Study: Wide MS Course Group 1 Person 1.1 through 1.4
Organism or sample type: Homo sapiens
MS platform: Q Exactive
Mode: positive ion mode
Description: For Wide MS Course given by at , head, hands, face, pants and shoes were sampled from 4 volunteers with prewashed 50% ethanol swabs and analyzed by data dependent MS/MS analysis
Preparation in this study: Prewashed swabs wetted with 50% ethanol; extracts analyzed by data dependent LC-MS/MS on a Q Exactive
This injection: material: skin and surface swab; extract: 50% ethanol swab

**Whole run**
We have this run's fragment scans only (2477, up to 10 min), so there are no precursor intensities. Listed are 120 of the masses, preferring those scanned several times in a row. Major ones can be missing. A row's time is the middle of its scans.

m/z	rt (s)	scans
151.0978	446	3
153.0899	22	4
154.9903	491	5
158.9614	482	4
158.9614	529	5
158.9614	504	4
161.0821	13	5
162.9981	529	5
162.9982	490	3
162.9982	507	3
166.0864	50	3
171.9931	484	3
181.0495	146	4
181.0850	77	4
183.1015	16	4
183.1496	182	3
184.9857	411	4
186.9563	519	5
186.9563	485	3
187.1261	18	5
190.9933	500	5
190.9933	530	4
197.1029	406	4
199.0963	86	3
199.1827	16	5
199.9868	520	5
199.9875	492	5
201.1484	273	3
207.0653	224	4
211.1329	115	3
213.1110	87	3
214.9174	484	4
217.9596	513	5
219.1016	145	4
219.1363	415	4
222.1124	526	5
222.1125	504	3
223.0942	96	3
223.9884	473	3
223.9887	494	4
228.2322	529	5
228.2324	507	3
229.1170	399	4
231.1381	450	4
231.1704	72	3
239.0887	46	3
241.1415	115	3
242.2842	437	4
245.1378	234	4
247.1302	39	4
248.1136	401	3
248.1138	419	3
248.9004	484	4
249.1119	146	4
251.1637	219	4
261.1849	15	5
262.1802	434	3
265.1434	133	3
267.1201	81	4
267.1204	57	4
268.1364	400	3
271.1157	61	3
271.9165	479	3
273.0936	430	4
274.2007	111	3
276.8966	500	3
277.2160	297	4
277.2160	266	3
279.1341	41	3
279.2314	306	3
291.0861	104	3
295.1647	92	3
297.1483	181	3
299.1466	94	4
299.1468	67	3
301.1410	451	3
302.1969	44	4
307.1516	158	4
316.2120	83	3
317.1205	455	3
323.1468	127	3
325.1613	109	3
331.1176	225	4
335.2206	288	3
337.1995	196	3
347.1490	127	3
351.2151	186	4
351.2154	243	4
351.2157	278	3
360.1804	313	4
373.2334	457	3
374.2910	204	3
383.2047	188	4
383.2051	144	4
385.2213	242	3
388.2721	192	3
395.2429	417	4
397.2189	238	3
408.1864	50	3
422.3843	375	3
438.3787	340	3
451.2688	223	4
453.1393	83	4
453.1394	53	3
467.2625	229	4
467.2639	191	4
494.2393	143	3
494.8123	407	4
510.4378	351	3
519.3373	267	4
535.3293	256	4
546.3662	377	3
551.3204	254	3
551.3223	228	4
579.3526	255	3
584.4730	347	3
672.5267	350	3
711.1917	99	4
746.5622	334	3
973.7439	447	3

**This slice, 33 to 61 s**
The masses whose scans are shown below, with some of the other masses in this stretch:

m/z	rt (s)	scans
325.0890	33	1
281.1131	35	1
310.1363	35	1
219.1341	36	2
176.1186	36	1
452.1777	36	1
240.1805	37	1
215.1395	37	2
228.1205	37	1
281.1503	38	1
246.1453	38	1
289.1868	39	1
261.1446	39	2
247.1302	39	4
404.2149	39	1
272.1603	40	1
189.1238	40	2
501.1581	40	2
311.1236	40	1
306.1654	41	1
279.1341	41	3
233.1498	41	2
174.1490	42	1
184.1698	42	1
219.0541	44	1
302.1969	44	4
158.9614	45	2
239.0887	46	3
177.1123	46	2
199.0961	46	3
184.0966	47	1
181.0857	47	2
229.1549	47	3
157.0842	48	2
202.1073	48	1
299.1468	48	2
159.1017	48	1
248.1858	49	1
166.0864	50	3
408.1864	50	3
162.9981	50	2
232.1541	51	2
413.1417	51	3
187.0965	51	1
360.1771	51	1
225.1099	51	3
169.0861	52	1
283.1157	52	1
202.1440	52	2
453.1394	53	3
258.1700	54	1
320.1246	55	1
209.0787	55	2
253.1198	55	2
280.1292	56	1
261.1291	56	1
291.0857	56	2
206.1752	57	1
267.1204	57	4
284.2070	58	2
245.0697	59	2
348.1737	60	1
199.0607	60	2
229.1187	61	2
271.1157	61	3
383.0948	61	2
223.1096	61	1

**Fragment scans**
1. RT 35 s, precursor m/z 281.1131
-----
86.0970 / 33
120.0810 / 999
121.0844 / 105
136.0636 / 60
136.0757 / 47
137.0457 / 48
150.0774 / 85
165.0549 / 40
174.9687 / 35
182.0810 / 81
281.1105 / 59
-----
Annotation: [M+H]+ of C13H16N2O5; a weak lead is H-phe-asp-oh, NC(Cc1ccccc1)C(=O)NC(CC(=O)O)C(=O)O or something close to it. Estimated probability 0.70. Likely class: Carboxylic acids and derivatives.
Assigned peaks:
- 120.0810 C8H10N+
- 136.0757 C8H10NO+
- 182.0810 C9H12NO3+ loss of C4H5NO2
- 281.1105 precursor

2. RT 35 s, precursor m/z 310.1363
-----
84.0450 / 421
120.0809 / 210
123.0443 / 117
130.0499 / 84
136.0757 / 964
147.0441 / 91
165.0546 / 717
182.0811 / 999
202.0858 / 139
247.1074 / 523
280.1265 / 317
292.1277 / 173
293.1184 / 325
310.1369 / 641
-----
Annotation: Precursor loses CH2O to 280.1265. Small ions: 130.0499 C5H8NO3+, 123.0443 C7H7O2+, 120.0809 C8H10N+, 84.0450 C4H6NO+. Possible markers: 120.0809 (phenylalanine immonium), 84.0450 (glutamate or glutamine fragment). No formula scored well. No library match.

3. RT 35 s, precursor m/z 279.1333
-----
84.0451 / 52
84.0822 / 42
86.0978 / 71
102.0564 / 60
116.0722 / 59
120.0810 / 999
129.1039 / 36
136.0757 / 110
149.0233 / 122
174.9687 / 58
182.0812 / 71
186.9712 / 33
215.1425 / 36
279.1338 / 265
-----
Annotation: Best ion formula, uncertain: C14H19N2O4+. Estimated probability 0.59.
Assigned peaks:
- 84.0451 C4H6NO+
- 120.0810 C8H10N+
- 136.0757 C8H10NO+
- 149.0233 C8H5O3+
- 182.0812 C9H12NO3+ loss of C5H7NO
- 279.1338 precursor

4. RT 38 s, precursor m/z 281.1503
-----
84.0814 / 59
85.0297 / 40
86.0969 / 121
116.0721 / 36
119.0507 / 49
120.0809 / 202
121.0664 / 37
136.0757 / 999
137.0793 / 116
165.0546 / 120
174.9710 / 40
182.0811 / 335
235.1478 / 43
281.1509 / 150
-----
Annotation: Likely formula C14H20N2O4 ([M+H]+, ion C14H21N2O4+). Estimated probability 0.96.
Assigned peaks:
- 84.0814 C5H10N+
- 86.0969 C5H12N+
- 120.0809 C8H10N+
- 136.0757 C8H10NO+
- 165.0546 C9H9O3+
- 182.0811 C9H12NO3+ loss of C5H9NO
- 281.1509 precursor
Structure candidates for C14H20N2O4 [M+H]+, most likely first:
- Val-Tyr, CC(C)C(N)C(=O)NC(Cc1ccc(O)cc1)C(=O)O: 0.13
- 2-(5-aminopentanoylamino)-3-(4-hydroxyphenyl)propanoic acid, NCCCCC(=O)NC(Cc1ccc(O)cc1)C(=O)O: 0.09
- Tyrosyl-Valine, CC(C)C(NC(=O)C(N)Cc1ccc(O)cc1)C(=O)O: 0.06
- not listed: 0.72

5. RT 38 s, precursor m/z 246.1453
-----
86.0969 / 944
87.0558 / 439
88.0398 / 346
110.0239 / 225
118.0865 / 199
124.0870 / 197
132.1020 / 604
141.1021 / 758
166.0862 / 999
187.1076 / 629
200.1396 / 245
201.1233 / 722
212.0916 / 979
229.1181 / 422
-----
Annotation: Likely formula C10H19N3O4 ([M+H]+, ion C10H20N3O4+). Estimated probability 0.94. Likely class: Carboxylic acids and derivatives.
Assigned peaks:
- 86.0969 C5H12N+
- 87.0558 C3H7N2O+
- 88.0398 C3H6NO2+
- 110.0239 C5H4NO2+
- 118.0865 C5H12NO2+
- 124.0870 C6H10N3+
- 132.1020 C6H14NO2+
- 141.1021 C7H13N2O+
- 166.0862 C9H12NO2+
- 187.1076 C8H15N2O3+ loss of C2H5NO
- 200.1396 C9H18N3O2+ loss of CH2O2
- 201.1233 C9H17N2O3+ loss of CH3NO
- 229.1181 C10H17N2O4+ loss of NH3
Structure candidates for C10H19N3O4 [M+H]+, most likely first:
- Asparaginyl-Isoleucine, CCC(C)C(NC(=O)C(N)CC(N)=O)C(=O)O: 0.18
- Asn-Leu, CC(C)CC(NC(=O)C(N)CC(N)=O)C(=O)O: 0.04
- not listed: 0.78

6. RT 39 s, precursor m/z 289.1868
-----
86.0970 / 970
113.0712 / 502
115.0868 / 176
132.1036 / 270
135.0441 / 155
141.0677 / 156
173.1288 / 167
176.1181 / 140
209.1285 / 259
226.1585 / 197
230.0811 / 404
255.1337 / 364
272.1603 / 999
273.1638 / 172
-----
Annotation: Best ion formula, uncertain: C12H25N4O4+. Estimated probability 0.51.
Assigned peaks:
- 86.0970 C5H12N+
- 113.0712 C5H9N2O+
- 115.0868 C5H11N2O+
- 135.0441 C8H7O2+
- 173.1288 C8H17N2O2+
- 176.1181 C10H14N3+
- 209.1285 C11H17N2O2+
- 272.1603 C12H22N3O4+ loss of NH3

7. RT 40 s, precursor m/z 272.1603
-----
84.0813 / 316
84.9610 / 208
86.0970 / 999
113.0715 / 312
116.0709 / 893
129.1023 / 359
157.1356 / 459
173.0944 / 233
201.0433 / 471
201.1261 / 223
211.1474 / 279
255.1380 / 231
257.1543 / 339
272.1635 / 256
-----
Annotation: Likely formula C12H21N3O4 ([M+H]+, ion C12H22N3O4+). Estimated probability 0.94.
Assigned peaks:
- 84.0813 C5H10N+
- 86.0970 C5H12N+
- 113.0715 C5H9N2O+
- 116.0709 C5H10NO2+
- 129.1023 C6H13N2O+
- 173.0944 C10H11N3+•
- 201.1261 C12H15N3+•
- 272.1635 precursor

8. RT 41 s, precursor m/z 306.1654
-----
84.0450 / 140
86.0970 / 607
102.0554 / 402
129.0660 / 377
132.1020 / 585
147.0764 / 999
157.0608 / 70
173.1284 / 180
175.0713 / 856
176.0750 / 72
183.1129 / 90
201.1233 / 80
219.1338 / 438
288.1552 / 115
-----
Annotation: Likely formula C12H23N3O6 ([M+H]+, ion C12H24N3O6+). Estimated probability 0.98. Likely class: Polypeptides.
Assigned peaks:
- 84.0450 C4H6NO+
- 86.0970 C5H12N+
- 102.0554 C4H8NO2+
- 129.0660 C5H9N2O2+
- 132.1020 C6H14NO2+
- 147.0764 C5H11N2O3+
- 157.0608 C6H9N2O3+
- 173.1284 C8H17N2O2+
- 175.0713 C6H11N2O4+
- 183.1129 C9H15N2O2+
- 201.1233 C9H17N2O3+
- 219.1338 C9H19N2O4+ loss of C3H5NO2
- 288.1552 C12H22N3O5+ loss of H2O
Structure candidates for C12H23N3O6 [M+H]+, most likely first:
- Ser-Ser-Leu, CC(C)CC(NC(=O)C(CO)NC(=O)C(N)CO)C(=O)O: 0.49
- Ser-Ser-Ile, CCC(C)C(NC(=O)C(CO)NC(=O)C(N)CO)C(=O)O: 0.10
- not listed: 0.41

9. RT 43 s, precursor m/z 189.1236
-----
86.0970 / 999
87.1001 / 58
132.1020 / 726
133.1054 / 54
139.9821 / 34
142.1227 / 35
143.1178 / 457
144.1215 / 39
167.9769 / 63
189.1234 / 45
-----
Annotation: Ion formula C8H17N2O3+; adduct and structure open. Estimated probability 1.00.
Assigned peaks:
- 86.0970 C5H12N+
- 132.1020 C6H14NO2+ loss of C2H3NO
- 143.1178 C7H15N2O+ loss of CH2O2
- 189.1234 precursor

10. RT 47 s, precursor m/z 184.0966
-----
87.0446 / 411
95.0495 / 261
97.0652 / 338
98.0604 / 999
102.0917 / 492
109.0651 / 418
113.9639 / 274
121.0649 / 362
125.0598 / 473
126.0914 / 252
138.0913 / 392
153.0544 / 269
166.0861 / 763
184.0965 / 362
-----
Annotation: Ion formula C9H14NO3+; adduct and structure open. Estimated probability 1.00.
Assigned peaks:
- 87.0446 C4H7O2+ loss of C5H7NO
- 95.0495 C6H7O+ loss of C3H7NO2
- 97.0652 C6H9O+ loss of C3H5NO2
- 98.0604 C5H8NO+ loss of C4H6O2
- 102.0917 C5H12NO+ loss of C4H2O2
- 109.0651 C7H9O+ loss of C2H5NO2
- 121.0649 C8H9O+ loss of CH5NO2
- 125.0598 C7H9O2+ loss of C2H5NO
- 126.0914 C7H12NO+ loss of C2H2O2
- 138.0913 C8H12NO+ loss of CH2O2
- 153.0544 C8H9O3+ loss of CH5N
- 166.0861 C9H12NO2+ loss of H2O
- 184.0965 precursor

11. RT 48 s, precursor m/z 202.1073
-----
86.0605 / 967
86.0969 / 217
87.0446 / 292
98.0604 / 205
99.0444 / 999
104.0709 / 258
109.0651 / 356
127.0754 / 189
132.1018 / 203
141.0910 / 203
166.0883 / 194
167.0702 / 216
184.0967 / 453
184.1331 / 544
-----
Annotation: Ion formula C9H16NO4+; adduct and structure open. May be an in-source fragment. Estimated probability 1.00.
Assigned peaks:
- 86.0605 C4H8NO+
- 86.0969 C5H12N+
- 87.0446 C4H7O2+
- 98.0604 C5H8NO+
- 99.0444 C5H7O2+
- 104.0709 C4H10NO2+ loss of C5H6O2
- 109.0651 C7H9O+ loss of C2H7NO3
- 127.0754 C7H11O2+ loss of C2H5NO2
- 132.1018 C6H14NO2+ loss of C3H2O2
- 141.0910 C8H13O2+ loss of CH3NO2
- 167.0702 C9H11O3+ loss of H2O + NH3
- 184.0967 C9H14NO3+ loss of H2O

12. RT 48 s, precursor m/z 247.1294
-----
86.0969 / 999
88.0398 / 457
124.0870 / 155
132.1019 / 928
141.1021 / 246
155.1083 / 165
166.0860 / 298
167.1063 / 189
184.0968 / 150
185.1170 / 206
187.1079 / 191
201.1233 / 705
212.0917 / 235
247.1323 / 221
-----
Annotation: Likely formula C10H18N2O5 ([M+H]+, ion C10H19N2O5+). Estimated probability 1.00. Likely class: Carboxylic acids and derivatives.
Assigned peaks:
- 86.0969 C5H12N+
- 88.0398 C3H6NO2+
- 132.1019 C6H14NO2+
- 141.1021 C7H13N2O+
- 166.0860 C9H12NO2+
- 184.0968 C9H14NO3+ loss of CH5NO2
- 187.1079 C8H15N2O3+ loss of C2H4O2
- 201.1233 C9H17N2O3+ loss of CH2O2
- 212.0917 C10H14NO4+ loss of H2O + NH3

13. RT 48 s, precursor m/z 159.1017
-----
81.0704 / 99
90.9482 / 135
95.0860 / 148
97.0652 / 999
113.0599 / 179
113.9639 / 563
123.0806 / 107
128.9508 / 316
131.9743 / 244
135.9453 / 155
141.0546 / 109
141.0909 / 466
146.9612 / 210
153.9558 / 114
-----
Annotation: Likely formula C8H14O3 ([M+H]+, ion C8H15O3+). Estimated probability 0.95.
Assigned peaks:
- 81.0704 C6H9+ loss of C2H6O3
- 95.0860 C7H11+ loss of CH2O2 + H2O
- 97.0652 C6H9O+ loss of C2H6O2
- 113.0599 C6H9O2+ loss of C2H6O
- 141.0909 C8H13O2+ loss of H2O

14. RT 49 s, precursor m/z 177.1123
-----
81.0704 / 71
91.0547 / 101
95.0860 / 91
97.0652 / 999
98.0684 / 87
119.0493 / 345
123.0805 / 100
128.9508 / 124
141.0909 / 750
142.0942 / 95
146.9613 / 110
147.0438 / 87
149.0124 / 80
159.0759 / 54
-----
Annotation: Likely formula C8H16O4 ([M+H]+, ion C8H17O4+). Estimated probability 0.96.
Assigned peaks:
- 81.0704 C6H9+
- 91.0547 C7H7+
- 95.0860 C7H11+
- 97.0652 C6H9O+
- 141.0909 C8H13O2+ loss of 2 H2O
Structure candidates for C8H16O4 [M+H]+, most likely first:
- CC(O)C1(O)CCC(O)OC1C (in silico): 0.18
- 2,3-Dihydropyrenophorolic acid, CC(O)CCC(O)CCC(=O)O: 0.04
- not listed: 0.78

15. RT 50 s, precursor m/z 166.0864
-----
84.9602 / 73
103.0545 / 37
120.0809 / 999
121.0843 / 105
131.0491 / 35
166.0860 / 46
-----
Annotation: Ion formula C9H12NO2+; adduct and structure open. May be an in-source fragment. Estimated probability 1.00.
Assigned peaks:
- 120.0809 C8H10N+ loss of CH2O2
- 166.0860 precursor

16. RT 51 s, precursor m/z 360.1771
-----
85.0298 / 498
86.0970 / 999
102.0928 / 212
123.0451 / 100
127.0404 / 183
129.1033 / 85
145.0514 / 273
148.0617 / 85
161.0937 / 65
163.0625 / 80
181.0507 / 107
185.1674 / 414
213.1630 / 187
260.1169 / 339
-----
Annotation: Small ions: 86.0970 C5H12N+. Possible markers: 86.0970 (leucine or isoleucine immonium). No formula scored well. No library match.

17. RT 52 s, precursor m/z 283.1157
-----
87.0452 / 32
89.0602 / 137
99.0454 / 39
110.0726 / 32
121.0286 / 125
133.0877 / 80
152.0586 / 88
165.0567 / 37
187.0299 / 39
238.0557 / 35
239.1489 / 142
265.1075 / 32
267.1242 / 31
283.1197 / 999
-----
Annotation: Small ions: 89.0602 C4H9O2+. Possible markers: 89.0602 (polyethylene glycol unit). No formula scored well. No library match.

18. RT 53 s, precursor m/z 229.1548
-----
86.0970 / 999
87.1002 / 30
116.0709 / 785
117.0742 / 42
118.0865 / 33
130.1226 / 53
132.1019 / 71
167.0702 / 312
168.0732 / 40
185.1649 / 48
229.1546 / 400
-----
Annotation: Likely formula C11H20N2O3 ([M+H]+, ion C11H21N2O3+). Estimated probability 0.93.
Assigned peaks:
- 86.0970 C5H12N+
- 116.0709 C5H10NO2+
- 130.1226 C7H16NO+ loss of C4H5NO2
- 132.1019 C6H14NO2+ loss of C5H7NO
- 185.1649 C10H21N2O+ loss of CO2
- 229.1546 precursor
Structure candidates for C11H20N2O3 [M+H]+, most likely first:
- Leucylproline, CC(C)CC(N)C(=O)N1CCCC1C(=O)O: 0.09
- H-Ile-Pro-OH, CCC(C)C(N)C(=O)N1CCCC1C(=O)O: 0.03
- not listed: 0.88

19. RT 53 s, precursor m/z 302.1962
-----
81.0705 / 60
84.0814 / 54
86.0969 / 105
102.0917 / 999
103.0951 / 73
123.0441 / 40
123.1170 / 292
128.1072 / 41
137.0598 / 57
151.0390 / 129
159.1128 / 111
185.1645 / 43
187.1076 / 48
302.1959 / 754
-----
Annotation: [M+H]+ of C15H27NO5; best candidate, uncertain: CC1(C)CC(OC(=O)CCC(=O)O)CC(C)(C)N1CCO. Estimated probability 0.70.
Assigned peaks:
- 81.0705 C6H9+
- 84.0814 C5H10N+
- 86.0969 C5H12N+
- 102.0917 C5H12NO+
- 123.1170 C9H15+
- 128.1072 C7H14NO+
- 137.0598 C8H9O2+
- 151.0390 C8H7O3+
- 302.1959 precursor
Structure candidates for C15H27NO5 [M+H]+, most likely first:
- CC1(C)CC(OC(=O)CCC(=O)O)CC(C)(C)N1CCO: 0.70
- not listed: 0.30

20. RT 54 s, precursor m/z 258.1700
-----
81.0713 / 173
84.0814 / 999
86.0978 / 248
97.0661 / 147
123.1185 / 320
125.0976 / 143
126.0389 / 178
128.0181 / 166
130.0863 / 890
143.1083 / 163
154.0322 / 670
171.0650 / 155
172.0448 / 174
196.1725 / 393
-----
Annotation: Small ions: 130.0863 C6H12NO2+, 84.0814 C5H10N+. Possible markers: 84.0814 (lysine or pipecolate immonium). No formula scored well. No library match.

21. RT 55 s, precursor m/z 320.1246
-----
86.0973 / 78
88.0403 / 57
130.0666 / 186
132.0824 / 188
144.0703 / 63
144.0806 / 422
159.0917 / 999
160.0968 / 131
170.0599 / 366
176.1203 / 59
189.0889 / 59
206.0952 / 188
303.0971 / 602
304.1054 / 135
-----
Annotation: [M+H]+ of C15H17N3O5; a weak lead is Tryptophyl-Aspartate, NC(Cc1c[nH]c2ccccc12)C(=O)NC(CC(=O)O)C(=O)O or something close to it. Estimated probability 0.70. Likely class: Carboxylic acids and derivatives.
Assigned peaks:
- 86.0973 C5H12N+
- 88.0403 C3H6NO2+
- 144.0806 C10H10N+
- 159.0917 C10H11N2+
- 170.0599 C11H8NO+
- 303.0971 C15H15N2O5+ loss of NH3
- 304.1054 C15H16N2O5+•

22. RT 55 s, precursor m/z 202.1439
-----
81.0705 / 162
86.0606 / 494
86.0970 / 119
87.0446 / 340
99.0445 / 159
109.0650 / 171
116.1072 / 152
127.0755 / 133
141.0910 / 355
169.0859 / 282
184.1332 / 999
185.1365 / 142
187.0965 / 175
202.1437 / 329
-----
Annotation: Likely formula C10H19NO3 ([M+H]+, ion C10H20NO3+). Estimated probability 0.87.
Assigned peaks:
- 81.0705 C6H9+
- 86.0606 C4H8NO+
- 86.0970 C5H12N+
- 87.0446 C4H7O2+
- 99.0445 C5H7O2+
- 109.0650 C7H9O+
- 116.1072 C6H14NO+ loss of C4H6O2
- 127.0755 C7H11O2+ loss of C3H9NO
- 141.0910 C8H13O2+ loss of C2H7NO
- 184.1332 C10H18NO2+ loss of H2O
- 202.1437 precursor

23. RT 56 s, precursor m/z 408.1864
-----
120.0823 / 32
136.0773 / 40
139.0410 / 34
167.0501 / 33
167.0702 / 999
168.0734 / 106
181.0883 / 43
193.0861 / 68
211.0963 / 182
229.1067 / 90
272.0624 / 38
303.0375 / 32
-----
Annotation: [M+NH4]+ of C17H26O10; a weak lead is COc1cc(CC(O)CO)cc(OC)c1OC1OC(CO)C(O)C(O)C1O or something close to it. Estimated probability 0.52.
Assigned peaks:
- 167.0702 C9H11O3+
- 193.0861 C11H13O3+
- 211.0963 C11H15O4+
- 229.1067 C11H17O5+

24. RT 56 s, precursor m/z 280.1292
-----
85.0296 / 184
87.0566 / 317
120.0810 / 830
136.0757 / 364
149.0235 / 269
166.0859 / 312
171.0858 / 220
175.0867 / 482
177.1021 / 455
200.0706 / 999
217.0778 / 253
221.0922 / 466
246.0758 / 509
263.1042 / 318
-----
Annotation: C13H17N3O4, [M+H]+: asparaginyl-phenylalanine or an isomer (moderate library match). C(=O)(O)C(Cc1ccccc1)NC(=O)C(N)CC(N)=O.
Assigned peaks:
- 120.0810 C8H10N+
- 149.0235 C8H5O3+
- 166.0859 C9H12NO2+
- 175.0867 C10H11N2O+
- 177.1021 C10H13N2O+
- 200.0706 C12H10NO2+
- 221.0922 C11H13N2O3+ loss of C2H5NO
- 263.1042 C13H15N2O4+ loss of NH3

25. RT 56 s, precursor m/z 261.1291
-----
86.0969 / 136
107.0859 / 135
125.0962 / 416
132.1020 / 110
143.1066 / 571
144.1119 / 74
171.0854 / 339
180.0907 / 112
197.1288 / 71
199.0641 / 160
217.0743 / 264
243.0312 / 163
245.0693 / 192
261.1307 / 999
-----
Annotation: Small ions: 107.0859 C8H11+, 86.0969 C5H12N+. Possible markers: 86.0969 (leucine or isoleucine immonium). No formula scored well. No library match.

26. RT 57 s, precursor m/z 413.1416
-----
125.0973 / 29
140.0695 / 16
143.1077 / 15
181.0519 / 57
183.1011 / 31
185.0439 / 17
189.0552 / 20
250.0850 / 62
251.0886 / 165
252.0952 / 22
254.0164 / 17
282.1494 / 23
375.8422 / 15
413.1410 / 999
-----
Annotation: Elutes with scan 23, and the two masses fit one molecule, C17H26O10, as [M+NH4]+ there and [M+Na]+ here. That would make the ion C17H26NaO10+.
Assigned peaks:
- 143.1077 C8H15O2+
- 183.1011 C10H15O3+
- 185.0439 C8H9O5+
- 189.0552 C11H9O3+
- 251.0886 C11H16NaO5+
- 413.1410 precursor
Structure candidates for C17H26O10 [M+Na]+, most likely first:
- COc1cc(CC(O)CO)cc(OC)c1OC1OC(CO)C(O)C(O)C1O: 0.48
- not listed: 0.52

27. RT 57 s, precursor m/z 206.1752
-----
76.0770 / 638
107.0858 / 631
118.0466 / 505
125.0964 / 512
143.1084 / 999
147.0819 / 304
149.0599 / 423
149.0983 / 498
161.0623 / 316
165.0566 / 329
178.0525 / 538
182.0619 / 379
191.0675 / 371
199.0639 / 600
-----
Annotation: Likely formula C10H20O3 ([M+NH4]+, ion C10H24NO3+). Much of the strong signal is not assigned to this ion.

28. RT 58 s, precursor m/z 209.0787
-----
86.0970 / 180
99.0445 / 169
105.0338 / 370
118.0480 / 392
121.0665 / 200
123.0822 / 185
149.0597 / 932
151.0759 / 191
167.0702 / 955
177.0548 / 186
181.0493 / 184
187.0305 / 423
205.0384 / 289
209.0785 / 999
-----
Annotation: Small ions: 99.0445 C5H7O2+. No formula scored well. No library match.

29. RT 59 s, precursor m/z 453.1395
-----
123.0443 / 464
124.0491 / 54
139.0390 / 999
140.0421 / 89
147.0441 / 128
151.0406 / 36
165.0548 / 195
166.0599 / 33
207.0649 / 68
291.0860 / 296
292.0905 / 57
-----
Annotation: [M+H]+ of C21H24O11; a weak lead is Catechin 7-O-glucopyranoside, OCC1OC(Oc2cc(O)c3c(c2)OC(c2ccc(O)c(O)c2)C(O)C3)C(O)C(O)C1O or something close to it. Estimated probability 0.50. Likely class: Flavonoids.
Assigned peaks:
- 123.0443 C7H7O2+
- 139.0390 C7H7O3+
- 147.0441 C9H7O2+
- 165.0548 C9H9O3+
- 207.0649 C11H11O4+
- 291.0860 C15H15O6+

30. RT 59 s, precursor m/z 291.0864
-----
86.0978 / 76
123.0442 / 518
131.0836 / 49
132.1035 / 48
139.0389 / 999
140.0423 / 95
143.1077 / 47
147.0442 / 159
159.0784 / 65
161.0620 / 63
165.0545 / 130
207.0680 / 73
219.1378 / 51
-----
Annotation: [M+H]+ of C15H14O6; best candidate, uncertain: epicatechin, Oc1cc(O)c2c(c1)OC(c1ccc(O)c(O)c1)C(O)C2. This scan alone may not settle the call. Estimated probability 0.57.
Assigned peaks:
- 123.0442 C7H7O2+
- 139.0389 C7H7O3+
- 147.0442 C9H7O2+
- 165.0545 C9H9O3+
Structure candidates for C15H14O6 [M+H]+, most likely first:
- epicatechin, Oc1cc(O)c2c(c1)OC(c1ccc(O)c(O)c1)C(O)C2: 0.57
- Oc1cc(O)c(CC2OC2c2ccc(O)c(O)c2)c(O)c1: 0.03
- 2-(2,3-dihydroxyphenyl)-3,4-dihydro-2H-chromene-3,5,7-triol, Oc1cc(O)c2c(c1)OC(c1cccc(O)c1O)C(O)C2: 0.03
- not listed: 0.37

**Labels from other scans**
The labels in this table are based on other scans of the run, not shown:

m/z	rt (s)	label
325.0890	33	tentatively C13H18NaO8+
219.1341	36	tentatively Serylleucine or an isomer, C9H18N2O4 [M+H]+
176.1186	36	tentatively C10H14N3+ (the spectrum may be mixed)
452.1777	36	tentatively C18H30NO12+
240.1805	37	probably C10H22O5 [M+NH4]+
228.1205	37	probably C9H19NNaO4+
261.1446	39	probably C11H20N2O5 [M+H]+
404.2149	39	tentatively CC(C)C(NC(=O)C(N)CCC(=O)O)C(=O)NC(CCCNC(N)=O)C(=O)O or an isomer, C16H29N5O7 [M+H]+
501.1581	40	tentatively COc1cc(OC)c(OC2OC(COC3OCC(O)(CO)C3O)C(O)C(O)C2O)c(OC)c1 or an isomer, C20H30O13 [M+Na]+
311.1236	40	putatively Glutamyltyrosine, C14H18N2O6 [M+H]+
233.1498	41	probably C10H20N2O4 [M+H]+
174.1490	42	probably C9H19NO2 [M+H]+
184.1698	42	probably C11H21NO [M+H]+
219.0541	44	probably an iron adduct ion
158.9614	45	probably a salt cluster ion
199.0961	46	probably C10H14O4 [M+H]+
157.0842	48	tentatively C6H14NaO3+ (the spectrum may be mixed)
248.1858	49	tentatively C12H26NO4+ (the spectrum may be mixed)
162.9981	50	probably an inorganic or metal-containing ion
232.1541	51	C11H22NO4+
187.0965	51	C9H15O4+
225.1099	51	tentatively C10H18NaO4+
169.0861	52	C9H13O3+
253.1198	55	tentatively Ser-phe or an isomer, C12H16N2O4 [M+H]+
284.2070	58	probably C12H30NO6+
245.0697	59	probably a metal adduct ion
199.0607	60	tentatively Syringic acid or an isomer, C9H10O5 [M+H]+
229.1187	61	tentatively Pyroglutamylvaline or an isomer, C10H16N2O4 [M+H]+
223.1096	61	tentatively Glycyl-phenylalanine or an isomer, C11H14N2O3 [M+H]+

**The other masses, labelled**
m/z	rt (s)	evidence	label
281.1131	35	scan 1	tentatively H-phe-asp-oh or an isomer, C13H16N2O5 [M+H]+
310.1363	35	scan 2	unknown
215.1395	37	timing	probably [M+H-H2O]+ of the molecule that gives 233.1498 (C10H20N2O4)
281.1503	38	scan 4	probably C14H20N2O4 [M+H]+
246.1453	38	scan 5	probably C10H19N3O4 [M+H]+
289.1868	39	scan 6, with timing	probably [M+NH4]+ of the molecule that gives 272.1603 (C12H21N3O4)
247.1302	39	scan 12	probably C10H18N2O5 [M+H]+
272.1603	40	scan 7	probably C12H21N3O4 [M+H]+
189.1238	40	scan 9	C8H17N2O3+
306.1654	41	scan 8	probably C12H23N3O6 [M+H]+
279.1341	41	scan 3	tentatively C14H19N2O4+
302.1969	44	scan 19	tentatively CC1(C)CC(OC(=O)CCC(=O)O)CC(C)(C)N1CCO, C15H27NO5 [M+H]+, usually a lab contaminant
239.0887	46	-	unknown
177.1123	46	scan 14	probably C8H16O4 [M+H]+
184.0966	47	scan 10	C9H14NO3+
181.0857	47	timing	probably [M+H-H2O]+ of the molecule that gives 199.0961 (C10H14O4)
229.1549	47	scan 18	probably C11H20N2O3 [M+H]+
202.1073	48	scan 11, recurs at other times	C9H16NO4+ (perhaps background, or a peak's tail)
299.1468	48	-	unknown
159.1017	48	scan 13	probably C8H14O3 [M+H]+
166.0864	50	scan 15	C9H12NO2+
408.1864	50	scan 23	tentatively COc1cc(CC(O)CO)cc(OC)c1OC1OC(CO)C(O)C(O)C1O or an isomer, C17H26O10 [M+NH4]+
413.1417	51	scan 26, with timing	probably [M+Na]+ of the molecule that gives 408.1864 (tentatively COc1cc(CC(O)CO)cc(OC)c1OC1OC(CO)C(O)C(O)C1O or an isomer)
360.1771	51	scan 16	unknown
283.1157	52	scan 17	unknown
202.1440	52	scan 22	probably C10H19NO3 [M+H]+
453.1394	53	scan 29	tentatively Catechin 7-O-glucopyranoside or an isomer, C21H24O11 [M+H]+
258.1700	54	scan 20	unknown
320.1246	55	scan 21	tentatively Tryptophyl-Aspartate or an isomer, C15H17N3O5 [M+H]+
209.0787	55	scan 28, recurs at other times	unknown (perhaps background, or a peak's tail)
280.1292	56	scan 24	tentatively asparaginyl-phenylalanine or an isomer, C13H17N3O4 [M+H]+
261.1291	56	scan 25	unknown
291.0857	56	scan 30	tentatively epicatechin, C15H14O6 [M+H]+
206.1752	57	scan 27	probably C10H20O3 [M+NH4]+ (the spectrum may be mixed)
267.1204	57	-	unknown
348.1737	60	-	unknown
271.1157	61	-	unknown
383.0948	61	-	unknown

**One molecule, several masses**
- At 40 s, 2 masses probably come from one molecule, C12H21N3O4: 272.1603 [M+H]+ and 289.1868 [M+NH4]+.
- At 41 s, 2 masses probably come from one molecule, C10H20N2O4: 233.1498 [M+H]+ and 215.1395 [M+H-H2O]+.
- At 46 s, 2 masses probably come from one molecule, C10H14O4: 199.0961 [M+H]+ and 181.0857 [M+H-H2O]+.
- At 50 s, 2 masses probably come from one molecule, tentatively COc1cc(CC(O)CO)cc(OC)c1OC1OC(CO)C(O)C(O)C1O or an isomer (C17H26O10): 408.1864 [M+NH4]+ and 413.1417 [M+Na]+.